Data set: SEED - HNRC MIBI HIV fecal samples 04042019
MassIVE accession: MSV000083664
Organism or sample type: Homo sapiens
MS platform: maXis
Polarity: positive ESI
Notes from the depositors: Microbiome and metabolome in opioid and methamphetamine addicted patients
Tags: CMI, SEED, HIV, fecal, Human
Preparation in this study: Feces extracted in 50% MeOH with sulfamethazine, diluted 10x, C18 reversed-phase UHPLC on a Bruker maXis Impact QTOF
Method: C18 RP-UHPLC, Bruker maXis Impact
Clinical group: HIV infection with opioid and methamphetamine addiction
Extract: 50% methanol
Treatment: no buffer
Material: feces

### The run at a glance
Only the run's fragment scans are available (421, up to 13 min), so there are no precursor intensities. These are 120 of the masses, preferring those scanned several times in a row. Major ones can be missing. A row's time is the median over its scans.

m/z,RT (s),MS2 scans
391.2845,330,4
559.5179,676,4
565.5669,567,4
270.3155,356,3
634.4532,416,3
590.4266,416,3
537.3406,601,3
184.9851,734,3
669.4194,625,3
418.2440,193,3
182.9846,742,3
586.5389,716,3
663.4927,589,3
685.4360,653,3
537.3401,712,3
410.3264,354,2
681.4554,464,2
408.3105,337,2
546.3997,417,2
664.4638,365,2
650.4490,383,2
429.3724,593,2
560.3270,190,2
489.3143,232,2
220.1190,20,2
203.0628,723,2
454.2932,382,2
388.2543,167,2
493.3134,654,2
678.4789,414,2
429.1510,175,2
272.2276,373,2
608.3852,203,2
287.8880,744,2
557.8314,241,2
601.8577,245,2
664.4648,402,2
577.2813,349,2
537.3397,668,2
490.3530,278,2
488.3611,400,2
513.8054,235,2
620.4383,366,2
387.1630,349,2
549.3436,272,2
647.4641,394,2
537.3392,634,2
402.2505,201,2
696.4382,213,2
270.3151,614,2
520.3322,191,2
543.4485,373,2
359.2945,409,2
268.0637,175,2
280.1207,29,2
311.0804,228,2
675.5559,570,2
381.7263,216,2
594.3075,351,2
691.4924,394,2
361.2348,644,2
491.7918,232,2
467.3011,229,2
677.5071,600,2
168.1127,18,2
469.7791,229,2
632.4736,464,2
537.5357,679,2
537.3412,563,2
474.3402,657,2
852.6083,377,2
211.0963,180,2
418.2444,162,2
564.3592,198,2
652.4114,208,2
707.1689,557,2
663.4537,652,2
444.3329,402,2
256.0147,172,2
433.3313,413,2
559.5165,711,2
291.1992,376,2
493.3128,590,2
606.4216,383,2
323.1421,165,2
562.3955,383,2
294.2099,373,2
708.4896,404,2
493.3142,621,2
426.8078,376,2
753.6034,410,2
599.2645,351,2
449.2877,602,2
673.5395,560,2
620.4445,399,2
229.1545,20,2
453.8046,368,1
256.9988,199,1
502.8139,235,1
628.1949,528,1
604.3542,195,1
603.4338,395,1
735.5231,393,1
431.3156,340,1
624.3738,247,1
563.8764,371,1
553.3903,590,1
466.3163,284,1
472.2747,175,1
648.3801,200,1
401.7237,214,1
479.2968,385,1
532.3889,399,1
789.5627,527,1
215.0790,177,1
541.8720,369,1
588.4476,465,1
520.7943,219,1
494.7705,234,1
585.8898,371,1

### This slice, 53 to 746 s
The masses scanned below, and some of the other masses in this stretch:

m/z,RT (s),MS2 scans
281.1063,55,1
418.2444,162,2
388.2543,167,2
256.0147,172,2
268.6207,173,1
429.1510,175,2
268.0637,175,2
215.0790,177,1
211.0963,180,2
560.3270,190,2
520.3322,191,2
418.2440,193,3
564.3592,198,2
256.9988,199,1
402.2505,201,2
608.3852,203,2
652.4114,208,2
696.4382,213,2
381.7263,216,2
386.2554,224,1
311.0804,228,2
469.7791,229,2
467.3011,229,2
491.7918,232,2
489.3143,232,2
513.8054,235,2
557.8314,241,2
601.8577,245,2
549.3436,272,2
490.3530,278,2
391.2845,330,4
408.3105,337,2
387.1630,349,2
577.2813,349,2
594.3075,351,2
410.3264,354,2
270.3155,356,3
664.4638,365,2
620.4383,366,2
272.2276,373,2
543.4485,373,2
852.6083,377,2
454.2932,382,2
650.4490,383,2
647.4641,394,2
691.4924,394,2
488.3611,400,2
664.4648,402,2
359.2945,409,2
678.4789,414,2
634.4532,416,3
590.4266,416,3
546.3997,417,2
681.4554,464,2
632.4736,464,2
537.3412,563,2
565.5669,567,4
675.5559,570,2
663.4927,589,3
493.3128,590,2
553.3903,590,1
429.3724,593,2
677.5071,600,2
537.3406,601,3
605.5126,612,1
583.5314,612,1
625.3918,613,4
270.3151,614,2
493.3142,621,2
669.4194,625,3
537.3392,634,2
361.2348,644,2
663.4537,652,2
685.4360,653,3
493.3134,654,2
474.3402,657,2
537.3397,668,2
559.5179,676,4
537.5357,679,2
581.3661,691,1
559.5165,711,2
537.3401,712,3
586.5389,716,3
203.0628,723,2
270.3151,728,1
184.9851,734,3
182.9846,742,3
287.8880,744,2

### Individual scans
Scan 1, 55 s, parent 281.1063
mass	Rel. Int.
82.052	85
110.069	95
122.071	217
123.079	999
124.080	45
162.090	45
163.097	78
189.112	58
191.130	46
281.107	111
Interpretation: Tentatively Cc1ncc(Cn2c(C)c(CCO)sc2=O)c(N)n1 (C12H16N4O2S, [M+H]+).
Fragment ions:
  281.107 C12H17N4O2S+ (precursor)
  189.112 C10H13N4+ (C2H4O2S lost)
  163.097 C8H11N4+ (C4H6O2S lost)
  162.090 C10H12NO+ (C2H5N3OS lost)
  123.079 C6H9N3+•
  122.071 C6H8N3+ (C6H9NO2S lost)
Candidates for C12H16N4O2S [M+H]+, with the chance of each:
  Cc1ncc(Cn2c(C)c(CCO)sc2=O)c(N)n1 (0.63)
  not listed (0.37)

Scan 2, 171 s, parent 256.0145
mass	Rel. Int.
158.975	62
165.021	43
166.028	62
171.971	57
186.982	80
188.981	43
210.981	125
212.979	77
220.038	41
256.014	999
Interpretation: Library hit: lamotrigine; C9H7Cl2N5; [M+H]+; c1(-c2cccc(Cl)c2Cl)nnc(N)nc1N.
Fragment ions:
  256.014 C9H8Cl2N5+ (precursor)
  220.038 C9H7ClN5+ (HCl lost)
  186.982 C7H5Cl2N2+ (C2H3N3 lost)
  171.971 C7H4Cl2N+ (C2H4N4 lost)
  166.028 C8H7ClN2+•
  165.021 C8H6ClN2+ (CH2ClN3 lost)

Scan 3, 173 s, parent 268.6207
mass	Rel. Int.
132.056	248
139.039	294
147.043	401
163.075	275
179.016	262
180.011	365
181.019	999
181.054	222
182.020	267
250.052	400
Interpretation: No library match. No formula scored well.

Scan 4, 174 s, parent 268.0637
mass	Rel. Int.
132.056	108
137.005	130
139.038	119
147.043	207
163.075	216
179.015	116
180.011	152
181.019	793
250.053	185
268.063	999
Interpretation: Composition C12H14NO4S+; not identified further.
Fragment ions:
  268.063 C12H14NO4S+ (precursor)
  181.019 C8H7NO2S+•
  180.011 C8H6NO2S+ (C4H8O2 lost)
  179.015 C9H7O2S+ (C3H7NO2 lost)
  163.075 C10H11O2+ (C2H3NO2S lost)
  147.043 C9H7O2+ (C3H7NO2S lost)
  139.038 C7H7O3+ (C5H7NOS lost)
  137.005 C7H5OS+ (C5H9NO3 lost)
  132.056 C9H8O+•

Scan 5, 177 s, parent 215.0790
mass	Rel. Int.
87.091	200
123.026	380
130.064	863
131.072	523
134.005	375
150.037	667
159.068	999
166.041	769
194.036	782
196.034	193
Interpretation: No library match. No formula scored well. Fragments with one fitting formula: 130.064 C9H8N+, 87.091 C4H11N2+.

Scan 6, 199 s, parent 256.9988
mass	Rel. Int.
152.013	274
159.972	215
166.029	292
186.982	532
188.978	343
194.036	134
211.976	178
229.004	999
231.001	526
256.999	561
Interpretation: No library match. No formula scored well. Precursor loses CO to 229.004, CH3NO to 211.976.

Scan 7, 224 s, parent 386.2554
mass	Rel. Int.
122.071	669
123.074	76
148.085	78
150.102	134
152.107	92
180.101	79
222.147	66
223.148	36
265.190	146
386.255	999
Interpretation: [M+H]+, C21H31N5O2, O=C1CC2(CCCC2)CC(=O)N1CCCCN1CCN(c2ncccn2)CC1, buspirone [level 2] Stereochemistry is not determined.
Fragment ions:
  386.255 C21H32N5O2+ (precursor)
  265.190 C15H25N2O2+ (C6H7N3 lost)
  180.101 C10H14NO2+
  152.107 C9H14NO+
  150.102 C8H12N3+
  122.071 C6H8N3+

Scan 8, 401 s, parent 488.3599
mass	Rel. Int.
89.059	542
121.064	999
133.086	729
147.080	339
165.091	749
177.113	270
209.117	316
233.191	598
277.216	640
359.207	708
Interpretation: Composition C26H50NO7+; not identified further.
Fragment ions:
  209.117 C12H17O3+
  165.091 C10H13O2+
  147.080 C10H11O+
  121.064 C8H9O+

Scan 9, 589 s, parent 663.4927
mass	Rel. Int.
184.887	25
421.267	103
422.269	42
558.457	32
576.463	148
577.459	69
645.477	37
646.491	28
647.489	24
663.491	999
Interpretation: Composition C36H68N2NaO7+; not identified further. A better scan would help confirm this.

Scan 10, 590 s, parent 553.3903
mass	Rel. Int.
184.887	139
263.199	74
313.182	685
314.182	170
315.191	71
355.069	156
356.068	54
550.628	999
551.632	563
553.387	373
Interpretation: Best ion formula, uncertain: C30H58NaO5S+. A better scan would help confirm this. Much of the strong signal is not assigned to this ion.

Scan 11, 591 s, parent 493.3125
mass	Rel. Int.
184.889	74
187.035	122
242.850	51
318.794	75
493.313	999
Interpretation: Best ion formula, uncertain: C26H46NaO7+. This ion alone may not settle the call.

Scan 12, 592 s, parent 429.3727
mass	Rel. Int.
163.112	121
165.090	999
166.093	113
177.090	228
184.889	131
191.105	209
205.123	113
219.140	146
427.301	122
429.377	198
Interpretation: Composition C29H49O2+; not identified further. A better scan would help confirm this.
Fragment ions:
  191.105 C12H15O2+
  177.090 C11H13O2+
  165.090 C10H13O2+
  163.112 C11H15O+

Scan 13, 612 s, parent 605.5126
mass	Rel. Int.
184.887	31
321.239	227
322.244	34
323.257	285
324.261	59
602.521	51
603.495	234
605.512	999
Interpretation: C36H70NaO5+; most likely C36H70O5 as [M+Na]+. No structure assigned. This ion alone may not settle the call.
Fragment ions:
  605.512 C36H70NaO5+ (precursor)
  323.257 C20H35O3+
  321.239 C18H34NaO3+

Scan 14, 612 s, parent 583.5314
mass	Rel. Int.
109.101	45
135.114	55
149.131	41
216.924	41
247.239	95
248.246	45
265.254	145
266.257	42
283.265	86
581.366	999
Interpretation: Comes out with scan 13, and the two masses fit one molecule, C36H70O5, as [M+Na]+ there and [M+H]+ here. The ion is then C36H71O5+.

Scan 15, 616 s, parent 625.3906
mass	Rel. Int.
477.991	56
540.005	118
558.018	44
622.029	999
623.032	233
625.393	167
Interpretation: Best ion formula, uncertain: C32H58NaO10+. This ion alone may not settle the call. Much of the strong signal is not assigned to this ion.

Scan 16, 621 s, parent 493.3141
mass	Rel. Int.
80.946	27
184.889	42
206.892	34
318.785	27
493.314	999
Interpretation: Best ion formula, uncertain: C26H46NaO7+. This ion alone may not settle the call.

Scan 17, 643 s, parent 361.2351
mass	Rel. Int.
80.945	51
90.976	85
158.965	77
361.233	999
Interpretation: Best ion formula, uncertain: C20H34NaO4+. A better scan would help confirm this.

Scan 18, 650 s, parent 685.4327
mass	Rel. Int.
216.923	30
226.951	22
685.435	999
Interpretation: Best ion formula, uncertain: C42H63NaO4P+. This ion alone may not settle the call.

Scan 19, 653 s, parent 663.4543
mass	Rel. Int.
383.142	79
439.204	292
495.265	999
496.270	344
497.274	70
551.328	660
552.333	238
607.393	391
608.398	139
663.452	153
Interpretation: [M+H]+ of C42H63O4P, probably Tris(2,4-di-tert-butylphenyl)phosphate, CC(C)(C)c1ccc(OP(=O)(Oc2ccc(C(C)(C)C)cc2C(C)(C)C)Oc2ccc(C(C)(C)C)cc2C(C)(C)C)c(C(C)(C)C)c1.

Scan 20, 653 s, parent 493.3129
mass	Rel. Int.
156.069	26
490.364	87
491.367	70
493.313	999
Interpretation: Composition C26H46NaO7+; not identified further. This ion alone may not settle the call.

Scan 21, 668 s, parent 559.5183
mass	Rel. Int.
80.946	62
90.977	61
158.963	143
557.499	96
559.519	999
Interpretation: Reads as inorganic or metal-containing ion.

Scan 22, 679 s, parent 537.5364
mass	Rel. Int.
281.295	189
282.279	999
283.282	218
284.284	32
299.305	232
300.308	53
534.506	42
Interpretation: Composition C34H69N2O2+; not identified further.

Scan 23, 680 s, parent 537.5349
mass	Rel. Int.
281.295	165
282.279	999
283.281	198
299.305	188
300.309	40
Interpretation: Composition C34H69N2O2+; not identified further. A better scan would help confirm this.

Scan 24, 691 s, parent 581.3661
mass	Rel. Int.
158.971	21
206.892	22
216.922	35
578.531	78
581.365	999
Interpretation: Best ion formula, uncertain: C30H54NaO9+. This ion alone may not settle the call.

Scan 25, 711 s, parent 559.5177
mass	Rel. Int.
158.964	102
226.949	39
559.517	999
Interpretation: Reads as inorganic or metal-containing ion. A better scan would help confirm this.

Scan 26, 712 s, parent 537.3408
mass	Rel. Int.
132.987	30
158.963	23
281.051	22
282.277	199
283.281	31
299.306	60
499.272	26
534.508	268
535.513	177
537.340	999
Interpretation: Best ion formula, uncertain: C30H49O8+. A better scan would help confirm this.

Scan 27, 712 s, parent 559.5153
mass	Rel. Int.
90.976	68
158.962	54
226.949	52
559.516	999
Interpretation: Reads as inorganic or metal-containing ion. A better scan would help confirm this.

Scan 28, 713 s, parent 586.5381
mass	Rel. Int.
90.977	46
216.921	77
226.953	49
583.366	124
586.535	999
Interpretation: Reads as inorganic or metal-containing ion.

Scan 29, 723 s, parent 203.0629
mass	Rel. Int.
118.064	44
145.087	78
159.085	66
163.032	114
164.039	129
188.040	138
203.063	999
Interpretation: Best ion formula, uncertain: C11H11N2S+.
Fragment ions:
  203.063 C11H11N2S+ (precursor)
  188.040 C10H8N2S+•
  164.039 C8H8N2S+•
  163.032 C8H7N2S+ (C3H4 lost)
  145.087 C10H11N+•
  118.064 C8H8N+ (C3H3NS lost)
Candidates, with the chance of each:
  1,6-dimethyl-[1,3]thiazolo[3,2-a]benzimidazole, Cc1ccc2c(c1)nc1scc(C)n12 as [M+H]+ (0.17)
  Cc1ccc2nc3scc(C)n3c2c1 as [M+H]+ (in silico) (0.07)
  1,4-dimethyl-[1,3]thiazolo[3,2-a]benzimidazol-4-ium, Cc1csc2n1c1ccccc1[n+]2C as [M]+ (0.03)
  not listed (0.73)

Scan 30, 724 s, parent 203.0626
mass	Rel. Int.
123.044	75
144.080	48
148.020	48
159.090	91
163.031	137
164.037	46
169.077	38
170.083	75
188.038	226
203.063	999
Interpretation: C11H11N2S+; most likely C11H10N2S as [M+H]+. No structure assigned. Likely class: Benzimidazoles.
Fragment ions:
  203.063 C11H11N2S+ (precursor)
  188.038 C10H8N2S+•
  170.083 C11H10N2+•
  163.031 C8H7N2S+ (C3H4 lost)
  144.080 C10H10N+ (CHNS lost)
Candidates, with the chance of each:
  1,6-dimethyl-[1,3]thiazolo[3,2-a]benzimidazole, Cc1ccc2c(c1)nc1scc(C)n12 as [M+H]+ (0.27)
  1,4-dimethyl-[1,3]thiazolo[3,2-a]benzimidazol-4-ium, Cc1csc2n1c1ccccc1[n+]2C as [M]+ (0.15)
  Cc1ccc2nc3scc(C)n3c2c1 as [M+H]+ (in silico) (0.10)
  not listed (0.48)

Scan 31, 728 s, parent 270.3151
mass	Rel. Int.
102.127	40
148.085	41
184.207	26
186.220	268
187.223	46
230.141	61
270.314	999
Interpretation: Composition C18H40N+; not identified further. A better scan would help confirm this.

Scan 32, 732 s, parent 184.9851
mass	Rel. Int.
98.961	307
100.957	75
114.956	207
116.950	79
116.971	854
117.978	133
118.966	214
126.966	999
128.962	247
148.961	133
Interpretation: Reads as inorganic or metal-containing ion.

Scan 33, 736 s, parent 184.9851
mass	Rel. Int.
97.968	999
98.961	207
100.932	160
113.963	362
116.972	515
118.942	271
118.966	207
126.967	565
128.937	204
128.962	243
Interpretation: Reads as inorganic or metal-containing ion.

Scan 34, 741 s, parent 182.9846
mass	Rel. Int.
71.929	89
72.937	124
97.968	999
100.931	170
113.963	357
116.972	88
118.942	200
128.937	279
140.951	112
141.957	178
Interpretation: Reads as inorganic or metal-containing ion.

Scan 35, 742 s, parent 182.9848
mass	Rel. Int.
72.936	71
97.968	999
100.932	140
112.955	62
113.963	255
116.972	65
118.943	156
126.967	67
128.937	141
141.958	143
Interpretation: Reads as inorganic or metal-containing ion.

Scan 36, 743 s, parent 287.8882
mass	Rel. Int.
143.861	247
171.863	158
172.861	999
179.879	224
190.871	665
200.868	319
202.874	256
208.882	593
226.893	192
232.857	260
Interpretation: Reads as inorganic or metal-containing ion.

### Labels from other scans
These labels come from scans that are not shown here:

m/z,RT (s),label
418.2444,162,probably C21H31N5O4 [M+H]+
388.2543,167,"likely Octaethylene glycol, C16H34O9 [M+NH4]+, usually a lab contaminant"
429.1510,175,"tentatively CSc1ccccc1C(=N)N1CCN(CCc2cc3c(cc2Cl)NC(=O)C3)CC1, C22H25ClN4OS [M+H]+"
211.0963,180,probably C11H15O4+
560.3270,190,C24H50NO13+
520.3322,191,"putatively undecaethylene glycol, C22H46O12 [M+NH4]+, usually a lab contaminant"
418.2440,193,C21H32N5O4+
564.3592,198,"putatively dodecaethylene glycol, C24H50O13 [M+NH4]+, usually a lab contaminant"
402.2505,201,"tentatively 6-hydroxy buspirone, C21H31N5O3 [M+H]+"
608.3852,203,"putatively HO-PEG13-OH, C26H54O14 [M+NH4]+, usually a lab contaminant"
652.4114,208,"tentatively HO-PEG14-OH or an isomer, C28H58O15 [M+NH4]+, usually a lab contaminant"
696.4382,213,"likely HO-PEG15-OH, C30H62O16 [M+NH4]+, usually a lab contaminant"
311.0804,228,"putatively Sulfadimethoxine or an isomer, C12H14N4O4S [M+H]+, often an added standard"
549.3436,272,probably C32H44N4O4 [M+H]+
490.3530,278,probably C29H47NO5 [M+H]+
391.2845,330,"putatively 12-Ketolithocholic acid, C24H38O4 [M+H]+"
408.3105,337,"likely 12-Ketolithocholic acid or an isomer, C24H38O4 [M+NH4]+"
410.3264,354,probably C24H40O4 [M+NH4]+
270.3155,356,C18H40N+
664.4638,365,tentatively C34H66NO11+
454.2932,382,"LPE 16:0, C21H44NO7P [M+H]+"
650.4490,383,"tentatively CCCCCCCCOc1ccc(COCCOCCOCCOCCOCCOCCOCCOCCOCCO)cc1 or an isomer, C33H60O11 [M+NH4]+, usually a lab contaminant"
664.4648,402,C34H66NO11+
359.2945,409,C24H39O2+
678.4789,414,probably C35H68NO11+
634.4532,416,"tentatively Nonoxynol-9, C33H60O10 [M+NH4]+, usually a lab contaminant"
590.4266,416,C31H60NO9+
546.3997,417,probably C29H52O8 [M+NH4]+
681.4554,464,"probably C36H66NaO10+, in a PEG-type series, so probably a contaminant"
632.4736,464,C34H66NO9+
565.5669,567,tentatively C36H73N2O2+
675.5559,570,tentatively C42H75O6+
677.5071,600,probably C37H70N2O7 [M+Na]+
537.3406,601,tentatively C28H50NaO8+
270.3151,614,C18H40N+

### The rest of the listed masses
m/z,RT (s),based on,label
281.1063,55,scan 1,"tentatively Cc1ncc(Cn2c(C)c(CCO)sc2=O)c(N)n1, C12H16N4O2S [M+H]+"
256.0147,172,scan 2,"putatively lamotrigine, C9H7Cl2N5 [M+H]+"
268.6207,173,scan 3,unknown
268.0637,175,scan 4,C12H14NO4S+
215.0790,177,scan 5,unknown
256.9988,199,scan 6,unknown
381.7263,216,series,"probably an ethoxylated polymer, in a series 44.026 Da apart in neutral mass"
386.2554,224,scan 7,"putatively buspirone, C21H31N5O2 [M+H]+"
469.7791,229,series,"probably an ethoxylated polymer, in a series 44.026 Da apart in neutral mass"
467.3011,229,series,"probably an ethoxylated polymer, in a series 44.026 Da apart in neutral mass"
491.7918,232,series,"probably an ethoxylated polymer, in a series 44.026 Da apart in neutral mass"
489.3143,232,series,"probably an ethoxylated polymer, in a series 44.026 Da apart in neutral mass"
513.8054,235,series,"probably an ethoxylated polymer, in a series 44.026 Da apart in neutral mass"
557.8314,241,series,"probably an ethoxylated polymer, in a series 44.026 Da apart in neutral mass"
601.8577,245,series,"probably an ethoxylated polymer, in a series 44.026 Da apart in neutral mass"
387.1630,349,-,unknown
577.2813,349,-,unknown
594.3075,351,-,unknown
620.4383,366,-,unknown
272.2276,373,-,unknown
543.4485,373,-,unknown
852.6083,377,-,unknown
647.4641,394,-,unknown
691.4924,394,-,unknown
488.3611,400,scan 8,C26H50NO7+
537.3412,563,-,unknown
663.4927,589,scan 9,probably C36H68N2NaO7+
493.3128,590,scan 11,tentatively C26H46NaO7+
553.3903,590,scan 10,tentatively C30H58NaO5S+ (the spectrum may be mixed)
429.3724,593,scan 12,probably C29H49O2+
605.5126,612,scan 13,probably C36H70O5 [M+Na]+
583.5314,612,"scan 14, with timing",probably [M+H]+ of the molecule that gives 605.5126 (C36H70O5)
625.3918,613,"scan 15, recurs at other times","tentatively C32H58NaO10+ (the spectrum may be mixed) (perhaps background, or a peak's tail)"
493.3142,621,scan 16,tentatively C26H46NaO7+
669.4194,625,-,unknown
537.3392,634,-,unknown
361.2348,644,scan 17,tentatively C20H34NaO4+
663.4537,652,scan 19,"likely Tris(2,4-di-tert-butylphenyl)phosphate, C42H63O4P [M+H]+, usually a lab contaminant"
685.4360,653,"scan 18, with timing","probably [M+Na]+ of the molecule that gives 663.4537 (likely Tris(2,4-di-tert-butylphenyl)phosphate), usually a lab contaminant"
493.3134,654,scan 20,probably C26H46NaO7+
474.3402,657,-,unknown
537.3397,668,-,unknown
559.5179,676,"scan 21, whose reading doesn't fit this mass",unknown
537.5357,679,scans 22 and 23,probably C34H69N2O2+
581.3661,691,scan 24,tentatively C30H54NaO9+
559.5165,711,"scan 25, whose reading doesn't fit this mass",unknown
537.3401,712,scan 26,tentatively C30H49O8+
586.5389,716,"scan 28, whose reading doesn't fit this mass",unknown
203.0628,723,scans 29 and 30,probably C11H10N2S [M+H]+
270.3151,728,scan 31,probably C18H40N+
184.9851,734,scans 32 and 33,probably an inorganic or metal-containing ion
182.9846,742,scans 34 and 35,probably an inorganic or metal-containing ion
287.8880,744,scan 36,probably an inorganic or metal-containing ion

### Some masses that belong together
- At 612 s, 2 masses probably come from one molecule, C36H70O5: 605.5126 [M+Na]+ and 583.5314 [M+H]+.
- At 652 s, 2 masses probably come from one molecule, likely Tris(2,4-di-tert-butylphenyl)phosphate (C42H63O4P), usually a lab contaminant: 663.4537 [M+H]+ and 685.4360 [M+Na]+.